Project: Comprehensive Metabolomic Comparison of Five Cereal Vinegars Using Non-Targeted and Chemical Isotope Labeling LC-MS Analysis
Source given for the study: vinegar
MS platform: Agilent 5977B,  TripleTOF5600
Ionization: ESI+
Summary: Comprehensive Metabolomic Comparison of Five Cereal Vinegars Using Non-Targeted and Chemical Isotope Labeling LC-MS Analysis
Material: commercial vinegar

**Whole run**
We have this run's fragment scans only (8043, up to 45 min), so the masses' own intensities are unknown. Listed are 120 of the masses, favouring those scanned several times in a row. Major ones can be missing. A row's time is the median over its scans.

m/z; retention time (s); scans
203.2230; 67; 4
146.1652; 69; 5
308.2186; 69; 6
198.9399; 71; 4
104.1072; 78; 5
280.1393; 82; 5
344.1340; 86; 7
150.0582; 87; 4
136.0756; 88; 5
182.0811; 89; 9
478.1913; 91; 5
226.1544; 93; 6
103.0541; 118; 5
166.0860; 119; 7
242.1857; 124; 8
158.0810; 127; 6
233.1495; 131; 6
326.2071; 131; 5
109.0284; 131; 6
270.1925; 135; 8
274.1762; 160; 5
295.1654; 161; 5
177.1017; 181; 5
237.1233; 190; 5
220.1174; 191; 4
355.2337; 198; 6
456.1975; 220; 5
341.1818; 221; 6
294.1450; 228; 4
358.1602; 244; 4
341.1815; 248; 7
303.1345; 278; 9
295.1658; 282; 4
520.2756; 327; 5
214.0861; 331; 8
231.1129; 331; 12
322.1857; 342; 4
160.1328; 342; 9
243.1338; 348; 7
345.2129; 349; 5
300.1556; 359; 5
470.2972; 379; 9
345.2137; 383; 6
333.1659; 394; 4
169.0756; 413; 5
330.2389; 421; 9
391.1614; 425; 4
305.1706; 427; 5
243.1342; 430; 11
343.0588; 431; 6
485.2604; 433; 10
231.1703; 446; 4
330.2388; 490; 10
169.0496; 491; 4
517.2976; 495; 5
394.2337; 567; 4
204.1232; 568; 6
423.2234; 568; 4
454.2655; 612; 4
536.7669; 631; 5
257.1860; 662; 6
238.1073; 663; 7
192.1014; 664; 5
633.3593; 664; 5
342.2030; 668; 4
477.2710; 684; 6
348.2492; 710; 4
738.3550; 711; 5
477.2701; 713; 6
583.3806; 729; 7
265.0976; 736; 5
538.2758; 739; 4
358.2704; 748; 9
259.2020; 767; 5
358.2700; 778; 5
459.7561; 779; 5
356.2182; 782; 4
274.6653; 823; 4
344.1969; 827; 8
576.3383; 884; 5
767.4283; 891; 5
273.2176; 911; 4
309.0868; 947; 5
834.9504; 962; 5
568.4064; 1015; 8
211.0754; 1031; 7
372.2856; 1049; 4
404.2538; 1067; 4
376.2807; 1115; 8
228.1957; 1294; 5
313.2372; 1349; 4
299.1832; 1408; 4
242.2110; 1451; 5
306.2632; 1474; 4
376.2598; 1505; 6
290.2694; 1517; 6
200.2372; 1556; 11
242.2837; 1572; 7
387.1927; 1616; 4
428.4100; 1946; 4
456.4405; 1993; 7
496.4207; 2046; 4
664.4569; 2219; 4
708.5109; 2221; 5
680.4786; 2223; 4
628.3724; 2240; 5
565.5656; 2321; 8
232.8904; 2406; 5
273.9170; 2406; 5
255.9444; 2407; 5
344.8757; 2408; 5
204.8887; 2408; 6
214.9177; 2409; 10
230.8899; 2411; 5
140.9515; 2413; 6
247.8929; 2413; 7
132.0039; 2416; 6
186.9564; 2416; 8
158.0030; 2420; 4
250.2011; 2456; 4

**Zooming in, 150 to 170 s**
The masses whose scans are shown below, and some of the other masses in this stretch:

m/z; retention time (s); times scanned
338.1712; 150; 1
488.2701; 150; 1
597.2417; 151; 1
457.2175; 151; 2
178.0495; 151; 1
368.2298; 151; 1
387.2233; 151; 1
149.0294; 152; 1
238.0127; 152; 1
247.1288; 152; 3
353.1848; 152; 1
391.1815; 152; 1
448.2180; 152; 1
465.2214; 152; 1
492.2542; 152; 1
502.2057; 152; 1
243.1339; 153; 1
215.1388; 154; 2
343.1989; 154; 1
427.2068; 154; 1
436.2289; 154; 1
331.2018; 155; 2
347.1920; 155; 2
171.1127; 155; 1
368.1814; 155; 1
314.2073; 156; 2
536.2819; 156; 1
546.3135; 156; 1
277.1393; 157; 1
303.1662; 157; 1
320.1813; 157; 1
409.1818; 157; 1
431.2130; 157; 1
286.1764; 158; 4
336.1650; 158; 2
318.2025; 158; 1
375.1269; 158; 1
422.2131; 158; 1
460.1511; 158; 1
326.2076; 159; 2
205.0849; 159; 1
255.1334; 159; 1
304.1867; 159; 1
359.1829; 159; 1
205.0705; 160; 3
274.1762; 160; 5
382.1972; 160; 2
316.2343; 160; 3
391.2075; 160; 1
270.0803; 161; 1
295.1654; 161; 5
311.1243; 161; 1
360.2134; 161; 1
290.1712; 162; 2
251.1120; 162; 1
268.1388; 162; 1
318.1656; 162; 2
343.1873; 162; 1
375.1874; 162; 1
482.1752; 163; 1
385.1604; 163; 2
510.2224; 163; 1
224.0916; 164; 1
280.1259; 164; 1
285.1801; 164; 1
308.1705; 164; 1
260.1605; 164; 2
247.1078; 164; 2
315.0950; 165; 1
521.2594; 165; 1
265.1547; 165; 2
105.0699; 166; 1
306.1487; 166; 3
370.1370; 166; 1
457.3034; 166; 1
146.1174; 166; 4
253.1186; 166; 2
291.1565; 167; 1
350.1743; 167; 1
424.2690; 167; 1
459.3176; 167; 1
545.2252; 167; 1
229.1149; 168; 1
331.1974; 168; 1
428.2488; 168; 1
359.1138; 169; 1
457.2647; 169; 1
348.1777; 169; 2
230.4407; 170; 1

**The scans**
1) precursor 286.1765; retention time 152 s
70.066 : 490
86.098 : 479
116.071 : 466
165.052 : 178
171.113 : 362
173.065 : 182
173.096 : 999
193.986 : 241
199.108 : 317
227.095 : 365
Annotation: C13H24N3O4+; most likely C13H23N3O4 as [M+H]+. No structure assigned.

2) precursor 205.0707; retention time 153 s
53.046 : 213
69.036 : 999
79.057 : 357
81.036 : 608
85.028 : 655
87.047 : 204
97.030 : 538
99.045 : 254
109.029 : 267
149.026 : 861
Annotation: Composition C8H13O6+; not identified further. This scan alone may not settle the call. Some main peaks are unassigned, so the spectrum may be mixed.

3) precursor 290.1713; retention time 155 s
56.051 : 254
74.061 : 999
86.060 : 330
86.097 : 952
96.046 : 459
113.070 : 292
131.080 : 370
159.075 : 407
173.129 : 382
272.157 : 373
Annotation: Composition C12H24N3O5+; not identified further. This scan alone may not settle the call.

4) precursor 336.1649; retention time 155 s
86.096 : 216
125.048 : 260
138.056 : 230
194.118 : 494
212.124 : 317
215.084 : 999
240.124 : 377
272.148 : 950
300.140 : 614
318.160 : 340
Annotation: Fragments with one fitting formula: 86.096 C5H12N+. Possible markers: 86.096 (leucine or isoleucine immonium). Formula: undetermined. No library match.

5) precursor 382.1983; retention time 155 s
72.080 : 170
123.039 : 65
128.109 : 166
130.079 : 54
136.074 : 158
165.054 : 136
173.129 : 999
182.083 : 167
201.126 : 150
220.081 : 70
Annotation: C18H28N3O6+; most likely C18H27N3O6 as [M+H]+. No structure assigned.
Candidates for C18H27N3O6 [M+H]+, with the chance of each:
- Thr-Val-Tyr, CC(C)C(NC(=O)C(N)C(C)O)C(=O)NC(Cc1ccc(O)cc1)C(=O)O: 0.50
- something else: 0.50
Assigned peaks:
- 72.080 C4H10N+
- 165.054 C9H9O3+
- 173.129 C8H17N2O2+
- 201.126 C12H15N3+•

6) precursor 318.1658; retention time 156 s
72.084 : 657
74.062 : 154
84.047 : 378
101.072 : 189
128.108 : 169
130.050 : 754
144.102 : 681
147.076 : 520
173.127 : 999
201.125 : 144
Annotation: C13H24N3O6+; most likely C13H23N3O6 as [M+H]+. No structure assigned.

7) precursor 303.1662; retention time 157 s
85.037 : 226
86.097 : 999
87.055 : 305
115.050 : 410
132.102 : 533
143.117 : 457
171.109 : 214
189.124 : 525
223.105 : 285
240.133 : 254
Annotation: C12H23N4O5+; most likely C12H22N4O5 as [M+H]+. No structure assigned. Likely class: Polypeptides.
Candidates for C12H22N4O5 [M+H]+, with the chance of each:
- CC(C)CC(NC(=O)CNC(=O)CNC(=O)CN)C(=O)O: 0.13
- something else: 0.87
Assigned peaks:
- 86.097 C5H12N+
- 87.055 C3H7N2O+
- 115.050 C4H7N2O2+
- 132.102 C6H14NO2+
- 189.124 C8H17N2O3+
- 223.105 C6H15N4O5+ (loss of C6H8)

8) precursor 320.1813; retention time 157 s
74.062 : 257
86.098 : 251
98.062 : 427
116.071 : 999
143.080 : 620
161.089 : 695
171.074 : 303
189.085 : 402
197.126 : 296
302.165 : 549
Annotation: Composition C13H26N3O6+; not identified further. This scan alone may not settle the call.

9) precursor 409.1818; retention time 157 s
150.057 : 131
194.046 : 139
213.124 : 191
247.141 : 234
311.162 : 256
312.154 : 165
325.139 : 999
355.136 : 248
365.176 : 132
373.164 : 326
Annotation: Formula: undetermined. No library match.

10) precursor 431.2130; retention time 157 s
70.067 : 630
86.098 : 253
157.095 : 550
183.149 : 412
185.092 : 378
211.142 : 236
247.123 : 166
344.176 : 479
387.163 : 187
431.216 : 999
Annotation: Tentative composition C18H31N4O8+.

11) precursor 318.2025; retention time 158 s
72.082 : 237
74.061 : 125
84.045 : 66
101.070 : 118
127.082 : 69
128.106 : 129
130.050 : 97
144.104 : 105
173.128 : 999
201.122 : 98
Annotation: Tentative composition C14H28N3O5+. The call may need more than this one scan.
Assigned peaks:
- 74.061 C3H8NO+
- 84.045 C4H6NO+
- 130.050 C5H8NO3+
- 173.128 C8H17N2O2+

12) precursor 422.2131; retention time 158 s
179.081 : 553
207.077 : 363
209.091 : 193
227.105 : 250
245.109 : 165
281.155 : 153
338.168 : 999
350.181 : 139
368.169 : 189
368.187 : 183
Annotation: Formula: undetermined. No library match.

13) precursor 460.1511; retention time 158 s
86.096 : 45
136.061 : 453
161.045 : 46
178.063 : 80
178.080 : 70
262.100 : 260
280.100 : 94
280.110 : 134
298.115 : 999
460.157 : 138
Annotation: C17H26N5O8S+; most likely C17H25N5O8S as [M+H]+. No structure assigned.
Candidates for C17H25N5O8S [M+H]+, with the chance of each:
- CSCC1OC(n2cnc3c(NCC(=O)C(O)C(O)C(O)CO)ncnc32)C(O)C1O (in silico): 0.20
- something else: 0.80
Assigned peaks:
- 86.096 C5H12N+
- 136.061 C4H10NO4+
- 280.100 C14H18NO3S+
- 280.110 C16H14N3O2+
- 298.115 C11H16N5O5+

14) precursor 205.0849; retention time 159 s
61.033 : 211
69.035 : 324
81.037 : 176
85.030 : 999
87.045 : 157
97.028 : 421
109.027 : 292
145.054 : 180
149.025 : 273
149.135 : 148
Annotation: Tentative composition C12H13O3+. The call may need more than this one scan.

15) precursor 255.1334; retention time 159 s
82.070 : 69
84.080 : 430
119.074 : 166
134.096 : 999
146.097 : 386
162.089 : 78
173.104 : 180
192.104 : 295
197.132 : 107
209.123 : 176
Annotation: C12H19N2O4+; most likely C12H18N2O4 as [M+H]+. No structure assigned. This scan alone may not settle the call.
Candidates for C12H18N2O4 [M+H]+, with the chance of each:
- NC(CCCCn1cccc1C(=O)CO)C(=O)O (in silico): 0.15
- something else: 0.85
Assigned peaks:
- 84.080 C5H10N+
- 119.074 C8H9N+•
- 134.096 C9H12N+
- 146.097 C10H12N+

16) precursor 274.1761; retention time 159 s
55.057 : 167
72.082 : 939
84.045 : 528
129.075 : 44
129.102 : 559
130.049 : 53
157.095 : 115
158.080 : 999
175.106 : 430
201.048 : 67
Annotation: C12H24N3O4+; most likely C12H23N3O4 as [M+H]+. No structure assigned. Likely class: Carboxylic acids and derivatives. This scan alone may not settle the call.
Assigned peaks:
- 84.045 C4H6NO+
- 129.102 C6H13N2O+
- 130.049 C5H8NO3+
- 158.080 C7H12NO3+

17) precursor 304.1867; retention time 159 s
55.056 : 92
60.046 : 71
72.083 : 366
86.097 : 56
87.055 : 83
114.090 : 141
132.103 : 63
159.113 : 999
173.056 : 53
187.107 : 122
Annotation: Fragments with one fitting formula: 173.056 C6H9N2O4+, 132.103 C6H14NO2+, 87.055 C3H7N2O+, 86.097 C5H12N+. Formula: undetermined. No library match.

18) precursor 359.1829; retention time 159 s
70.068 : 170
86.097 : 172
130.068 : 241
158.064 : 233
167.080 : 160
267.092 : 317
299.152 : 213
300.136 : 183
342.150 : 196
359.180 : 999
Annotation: Fragments with one fitting formula: 86.097 C5H12N+. Possible markers: 86.097 (leucine or isoleucine immonium). Formula: undetermined. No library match.

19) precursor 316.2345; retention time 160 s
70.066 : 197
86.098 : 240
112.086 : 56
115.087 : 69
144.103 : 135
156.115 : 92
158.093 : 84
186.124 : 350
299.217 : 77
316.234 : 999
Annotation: Tentative composition C14H30N5O3+. This scan alone may not settle the call.

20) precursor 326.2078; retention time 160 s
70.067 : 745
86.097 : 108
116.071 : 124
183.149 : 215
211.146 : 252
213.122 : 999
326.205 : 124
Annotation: Fragments with one fitting formula: 116.071 C5H10NO2+, 86.097 C5H12N+. Formula: undetermined. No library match.

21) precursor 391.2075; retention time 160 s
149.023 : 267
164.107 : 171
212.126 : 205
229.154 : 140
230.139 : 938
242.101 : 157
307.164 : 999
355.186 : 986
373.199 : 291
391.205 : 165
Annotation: C17H31N2O8+; most likely C17H30N2O8 as [M+H]+. No structure assigned. Likely class: Carboxylic acids and derivatives.
Candidates for C17H30N2O8 [M+H]+, with the chance of each:
- CC(C)CC(NCC(=O)C(O)C(O)C(O)CO)C(=O)N1CCCC1C(=O)O (in silico): 0.15
- something else: 0.85
Assigned peaks:
- 149.023 C8H5O3+
- 164.107 C10H14NO+
- 229.154 C11H21N2O3+
- 230.139 C11H20NO4+
- 307.164 C16H23N2O4+
- 355.186 C17H27N2O6+ (loss of 2 H2O)
- 373.199 C17H29N2O7+ (loss of H2O)
- 391.205 C17H31N2O8+ (precursor)

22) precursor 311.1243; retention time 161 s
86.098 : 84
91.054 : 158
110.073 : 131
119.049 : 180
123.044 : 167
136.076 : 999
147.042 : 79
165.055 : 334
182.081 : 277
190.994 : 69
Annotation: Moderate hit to Glutamyltyrosine, NC(CCC(=O)NC(Cc1ccc(O)cc1)C(=O)O)C(=O)O; C14H18N2O6 as [M+H]+. The formula is firmer than the structure.
Assigned peaks:
- 91.054 C7H7+
- 119.049 C8H7O+
- 123.044 C7H7O2+
- 136.076 C8H10NO+
- 165.055 C9H9O3+
- 182.081 C9H12NO3+

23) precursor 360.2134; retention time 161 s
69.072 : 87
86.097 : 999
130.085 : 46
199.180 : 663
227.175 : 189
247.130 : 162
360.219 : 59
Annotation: C16H30N3O6+; most likely C16H29N3O6 as [M+H]+. No structure assigned.
Candidates for C16H29N3O6 [M+H]+, with the chance of each:
- Ile-Ile-Asp, CCC(C)C(N)C(=O)NC(C(=O)NC(CC(=O)O)C(=O)O)C(C)CC: 0.11
- Ile-Leu-Asp, CCC(C)C(N)C(=O)NC(CC(C)C)C(=O)NC(CC(=O)O)C(=O)O: 0.09
- Leu-Ile-Asp, CCC(C)C(NC(=O)C(N)CC(C)C)C(=O)NC(CC(=O)O)C(=O)O: 0.08
- Leu-Leu-Asp, CC(C)CC(N)C(=O)NC(CC(C)C)C(=O)NC(CC(=O)O)C(=O)O: 0.06
- something else: 0.66
Assigned peaks:
- 86.097 C5H12N+
- 199.180 C11H23N2O+
- 227.175 C12H23N2O2+
- 247.130 C10H19N2O5+

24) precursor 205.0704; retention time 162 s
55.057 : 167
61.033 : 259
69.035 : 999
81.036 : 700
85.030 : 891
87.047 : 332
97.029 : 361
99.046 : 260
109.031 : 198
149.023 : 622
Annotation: Fragments with one fitting formula: 97.029 C5H5O2+. Formula: undetermined. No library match.

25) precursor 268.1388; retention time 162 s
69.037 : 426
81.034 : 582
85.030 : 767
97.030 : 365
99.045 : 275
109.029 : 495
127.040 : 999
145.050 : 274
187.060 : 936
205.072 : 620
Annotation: C10H22NO7+; most likely C10H18O7 as [M+NH4]+. No structure assigned. This scan alone may not settle the call.
Assigned peaks:
- 81.034 C5H5O+
- 99.045 C5H7O2+
- 109.029 C6H5O2+
- 127.040 C6H7O3+
- 145.050 C6H9O4+
- 187.060 C8H11O5+
- 205.072 C8H13O6+

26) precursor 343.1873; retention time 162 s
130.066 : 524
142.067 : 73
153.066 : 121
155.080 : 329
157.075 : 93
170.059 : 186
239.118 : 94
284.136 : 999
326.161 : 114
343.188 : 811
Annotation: Composition C17H23N6O2+; not identified further.
Assigned peaks:
- 130.066 C9H8N+
- 153.066 C7H9N2O2+
- 155.080 C5H9N5O+•
- 170.059 C9H6N4+•
- 239.118 C15H15N2O+
- 326.161 C17H20N5O2+ (loss of NH3)
- 343.188 C17H23N6O2+ (precursor)

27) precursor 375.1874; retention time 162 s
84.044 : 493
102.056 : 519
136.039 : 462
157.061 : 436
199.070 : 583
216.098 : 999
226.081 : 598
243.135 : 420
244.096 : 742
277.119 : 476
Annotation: C15H27N4O7+; most likely C15H26N4O7 as [M+H]+. No structure assigned.
Assigned peaks:
- 84.044 C4H6NO+
- 136.039 C7H6NO2+
- 157.061 C6H9N2O3+
- 216.098 C8H14N3O4+
- 243.135 C11H19N2O4+
- 244.096 C14H14NO3+
- 277.119 C14H17N2O4+

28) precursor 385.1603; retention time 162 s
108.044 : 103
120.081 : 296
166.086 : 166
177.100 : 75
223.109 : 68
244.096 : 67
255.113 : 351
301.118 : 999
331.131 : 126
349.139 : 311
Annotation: C17H25N2O8+; most likely C17H24N2O8 as [M+H]+. No structure assigned. Likely class: Carboxylic acids and derivatives.
Assigned peaks:
- 108.044 C6H6NO+
- 120.081 C8H10N+
- 166.086 C9H12NO2+
- 223.109 C11H15N2O3+
- 244.096 C14H14NO3+
- 255.113 C15H15N2O2+
- 301.118 C16H17N2O4+
- 331.131 C17H19N2O5+ (loss of 3 H2O)
- 349.139 C17H21N2O6+ (loss of 2 H2O)

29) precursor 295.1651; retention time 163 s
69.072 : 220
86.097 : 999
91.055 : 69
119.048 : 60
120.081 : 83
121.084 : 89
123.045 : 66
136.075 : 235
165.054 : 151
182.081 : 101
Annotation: Composition C15H23N2O4+; not identified further. Likely class: Carboxylic acids and derivatives.
Assigned peaks:
- 86.097 C5H12N+
- 91.055 C7H7+
- 120.081 C8H10N+
- 123.045 C7H7O2+
- 136.075 C8H10NO+
- 165.054 C9H9O3+
- 182.081 C9H12NO3+

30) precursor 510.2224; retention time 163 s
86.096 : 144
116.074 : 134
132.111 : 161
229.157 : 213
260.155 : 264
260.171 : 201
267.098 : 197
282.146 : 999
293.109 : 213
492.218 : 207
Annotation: Fragments with one fitting formula: 86.096 C5H12N+. Formula: undetermined. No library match.

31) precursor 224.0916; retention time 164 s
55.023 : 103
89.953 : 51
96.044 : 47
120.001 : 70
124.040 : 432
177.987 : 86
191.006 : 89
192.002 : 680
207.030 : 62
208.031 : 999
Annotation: Tentative composition C11H14NO4+. Some main peaks are unassigned, so the spectrum may be mixed.

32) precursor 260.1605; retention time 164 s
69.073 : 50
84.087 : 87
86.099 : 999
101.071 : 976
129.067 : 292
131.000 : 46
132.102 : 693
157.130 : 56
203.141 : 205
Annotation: C11H22N3O4+; most likely C11H21N3O4 as [M+H]+. No structure assigned. Likely class: Polypeptides. This scan alone may not settle the call.
Candidates for C11H21N3O4 [M+H]+, with the chance of each:
- Ala-Gly-Leu, CC(C)CC(NC(=O)CNC(=O)C(C)N)C(=O)O: 0.40
- Ala-Gly-Ile, CCC(C)C(NC(=O)CNC(=O)C(C)N)C(=O)O: 0.07
- something else: 0.53
Assigned peaks:
- 101.071 C4H9N2O+
- 129.067 C5H9N2O2+
- 132.102 C6H14NO2+

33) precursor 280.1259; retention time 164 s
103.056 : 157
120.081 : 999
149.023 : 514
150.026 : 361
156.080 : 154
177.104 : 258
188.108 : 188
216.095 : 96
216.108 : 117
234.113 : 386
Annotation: Fragments with one fitting formula: 120.081 C8H10N+. Possible markers: 120.081 (phenylalanine immonium). Formula: undetermined. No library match.

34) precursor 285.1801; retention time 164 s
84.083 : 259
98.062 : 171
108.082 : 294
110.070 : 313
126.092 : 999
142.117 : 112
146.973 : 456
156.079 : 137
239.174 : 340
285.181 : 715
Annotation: Tentative composition C14H25N2O4+. This scan alone may not settle the call.

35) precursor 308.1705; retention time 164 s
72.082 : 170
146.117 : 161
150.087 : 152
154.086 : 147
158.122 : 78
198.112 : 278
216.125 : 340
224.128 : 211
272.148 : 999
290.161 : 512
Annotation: Precursor loses H2O to 290.161, C6H10O5 to 146.117. Formula: undetermined. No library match.

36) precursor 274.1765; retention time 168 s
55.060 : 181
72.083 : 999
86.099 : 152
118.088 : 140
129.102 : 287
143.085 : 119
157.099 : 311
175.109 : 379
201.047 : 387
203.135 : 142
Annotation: Tentative composition C12H24N3O4+. This scan alone may not settle the call. Some main peaks are unassigned, so the spectrum may be mixed.

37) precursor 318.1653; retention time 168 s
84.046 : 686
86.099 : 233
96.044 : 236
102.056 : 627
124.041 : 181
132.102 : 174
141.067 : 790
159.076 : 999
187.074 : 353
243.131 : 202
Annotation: Tentative composition C13H24N3O6+. This scan alone may not settle the call.
Candidates for C13H23N3O6 [M+H]+, with the chance of each:
- Gly-Glu-Leu, CC(C)CC(NC(=O)C(CCC(=O)O)NC(=O)CN)C(=O)O: 0.08
- Ala-Asp-Ile, CCC(C)C(NC(=O)C(CC(=O)O)NC(=O)C(C)N)C(=O)O: 0.07
- Glu-Gly-Ile, CCC(C)C(NC(=O)CNC(=O)C(N)CCC(=O)O)C(=O)O: 0.05
- Gly-Glu-Ile, CCC(C)C(NC(=O)C(CCC(=O)O)NC(=O)CN)C(=O)O: 0.05
- something else: 0.75
Assigned peaks:
- 96.044 C5H6NO+
- 102.056 C4H8NO2+
- 132.102 C6H14NO2+
- 141.067 C6H9N2O2+
- 159.076 C6H11N2O3+
- 187.074 C10H9N3O+•

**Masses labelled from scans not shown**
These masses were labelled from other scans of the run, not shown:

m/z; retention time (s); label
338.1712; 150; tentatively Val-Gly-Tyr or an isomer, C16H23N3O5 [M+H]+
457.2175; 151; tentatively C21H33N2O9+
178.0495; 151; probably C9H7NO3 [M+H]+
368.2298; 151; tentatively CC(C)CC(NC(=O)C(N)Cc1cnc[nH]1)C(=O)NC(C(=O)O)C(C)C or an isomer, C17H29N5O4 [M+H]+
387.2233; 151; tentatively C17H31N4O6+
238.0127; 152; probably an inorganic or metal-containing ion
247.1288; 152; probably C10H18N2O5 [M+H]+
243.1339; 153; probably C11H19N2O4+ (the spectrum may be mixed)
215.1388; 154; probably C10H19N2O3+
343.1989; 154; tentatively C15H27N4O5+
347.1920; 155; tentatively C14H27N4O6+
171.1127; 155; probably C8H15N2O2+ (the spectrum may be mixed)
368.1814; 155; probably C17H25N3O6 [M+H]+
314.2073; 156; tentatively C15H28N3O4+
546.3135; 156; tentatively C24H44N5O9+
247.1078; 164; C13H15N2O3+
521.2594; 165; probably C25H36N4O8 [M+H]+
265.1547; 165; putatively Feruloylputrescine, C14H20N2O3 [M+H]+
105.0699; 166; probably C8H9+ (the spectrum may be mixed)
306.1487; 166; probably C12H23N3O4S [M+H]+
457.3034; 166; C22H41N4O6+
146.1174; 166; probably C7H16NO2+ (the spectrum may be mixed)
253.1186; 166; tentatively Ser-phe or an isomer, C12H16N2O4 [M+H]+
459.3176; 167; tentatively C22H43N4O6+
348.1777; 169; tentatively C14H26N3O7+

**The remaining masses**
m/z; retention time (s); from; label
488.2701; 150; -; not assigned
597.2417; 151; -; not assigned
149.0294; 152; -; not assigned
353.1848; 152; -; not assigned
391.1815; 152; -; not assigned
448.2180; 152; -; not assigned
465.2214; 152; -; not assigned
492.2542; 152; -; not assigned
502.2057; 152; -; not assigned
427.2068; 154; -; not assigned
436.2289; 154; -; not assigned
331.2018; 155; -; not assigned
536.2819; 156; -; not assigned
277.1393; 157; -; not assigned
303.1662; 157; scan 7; probably C12H22N4O5 [M+H]+
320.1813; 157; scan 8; probably C13H26N3O6+
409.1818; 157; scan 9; not assigned
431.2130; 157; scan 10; tentatively C18H31N4O8+
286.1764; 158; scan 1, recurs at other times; probably C13H23N3O4 [M+H]+ (perhaps background, or a peak's tail)
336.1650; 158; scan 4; not assigned
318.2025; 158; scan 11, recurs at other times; tentatively C14H28N3O5+ (perhaps background, or a peak's tail)
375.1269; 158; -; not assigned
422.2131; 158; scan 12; not assigned
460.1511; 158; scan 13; probably C17H25N5O8S [M+H]+
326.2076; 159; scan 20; not assigned
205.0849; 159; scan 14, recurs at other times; tentatively C12H13O3+ (perhaps background, or a peak's tail)
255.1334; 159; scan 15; probably C12H18N2O4 [M+H]+
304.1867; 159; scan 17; not assigned
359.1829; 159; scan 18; not assigned
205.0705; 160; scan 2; probably C8H13O6+ (the spectrum may be mixed)
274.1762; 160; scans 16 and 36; probably C12H23N3O4 [M+H]+
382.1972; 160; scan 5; probably C18H27N3O6 [M+H]+
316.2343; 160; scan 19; tentatively C14H30N5O3+
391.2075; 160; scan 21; probably C17H30N2O8 [M+H]+
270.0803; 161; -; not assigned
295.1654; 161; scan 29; C15H23N2O4+
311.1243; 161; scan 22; tentatively Glutamyltyrosine or an isomer, C14H18N2O6 [M+H]+
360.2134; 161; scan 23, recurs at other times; probably C16H29N3O6 [M+H]+ (perhaps background, or a peak's tail)
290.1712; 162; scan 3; probably C12H24N3O5+
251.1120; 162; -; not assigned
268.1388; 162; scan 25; probably C10H18O7 [M+NH4]+
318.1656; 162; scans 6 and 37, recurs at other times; probably C13H23N3O6 [M+H]+ (perhaps background, or a peak's tail)
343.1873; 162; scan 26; C17H23N6O2+
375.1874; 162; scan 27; probably C15H26N4O7 [M+H]+
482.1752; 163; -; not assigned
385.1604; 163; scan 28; probably C17H24N2O8 [M+H]+
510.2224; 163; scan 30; not assigned
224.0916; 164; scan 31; tentatively C11H14NO4+ (the spectrum may be mixed)
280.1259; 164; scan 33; not assigned
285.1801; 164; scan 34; tentatively C14H25N2O4+
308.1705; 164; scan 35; not assigned
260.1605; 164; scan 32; probably C11H21N3O4 [M+H]+
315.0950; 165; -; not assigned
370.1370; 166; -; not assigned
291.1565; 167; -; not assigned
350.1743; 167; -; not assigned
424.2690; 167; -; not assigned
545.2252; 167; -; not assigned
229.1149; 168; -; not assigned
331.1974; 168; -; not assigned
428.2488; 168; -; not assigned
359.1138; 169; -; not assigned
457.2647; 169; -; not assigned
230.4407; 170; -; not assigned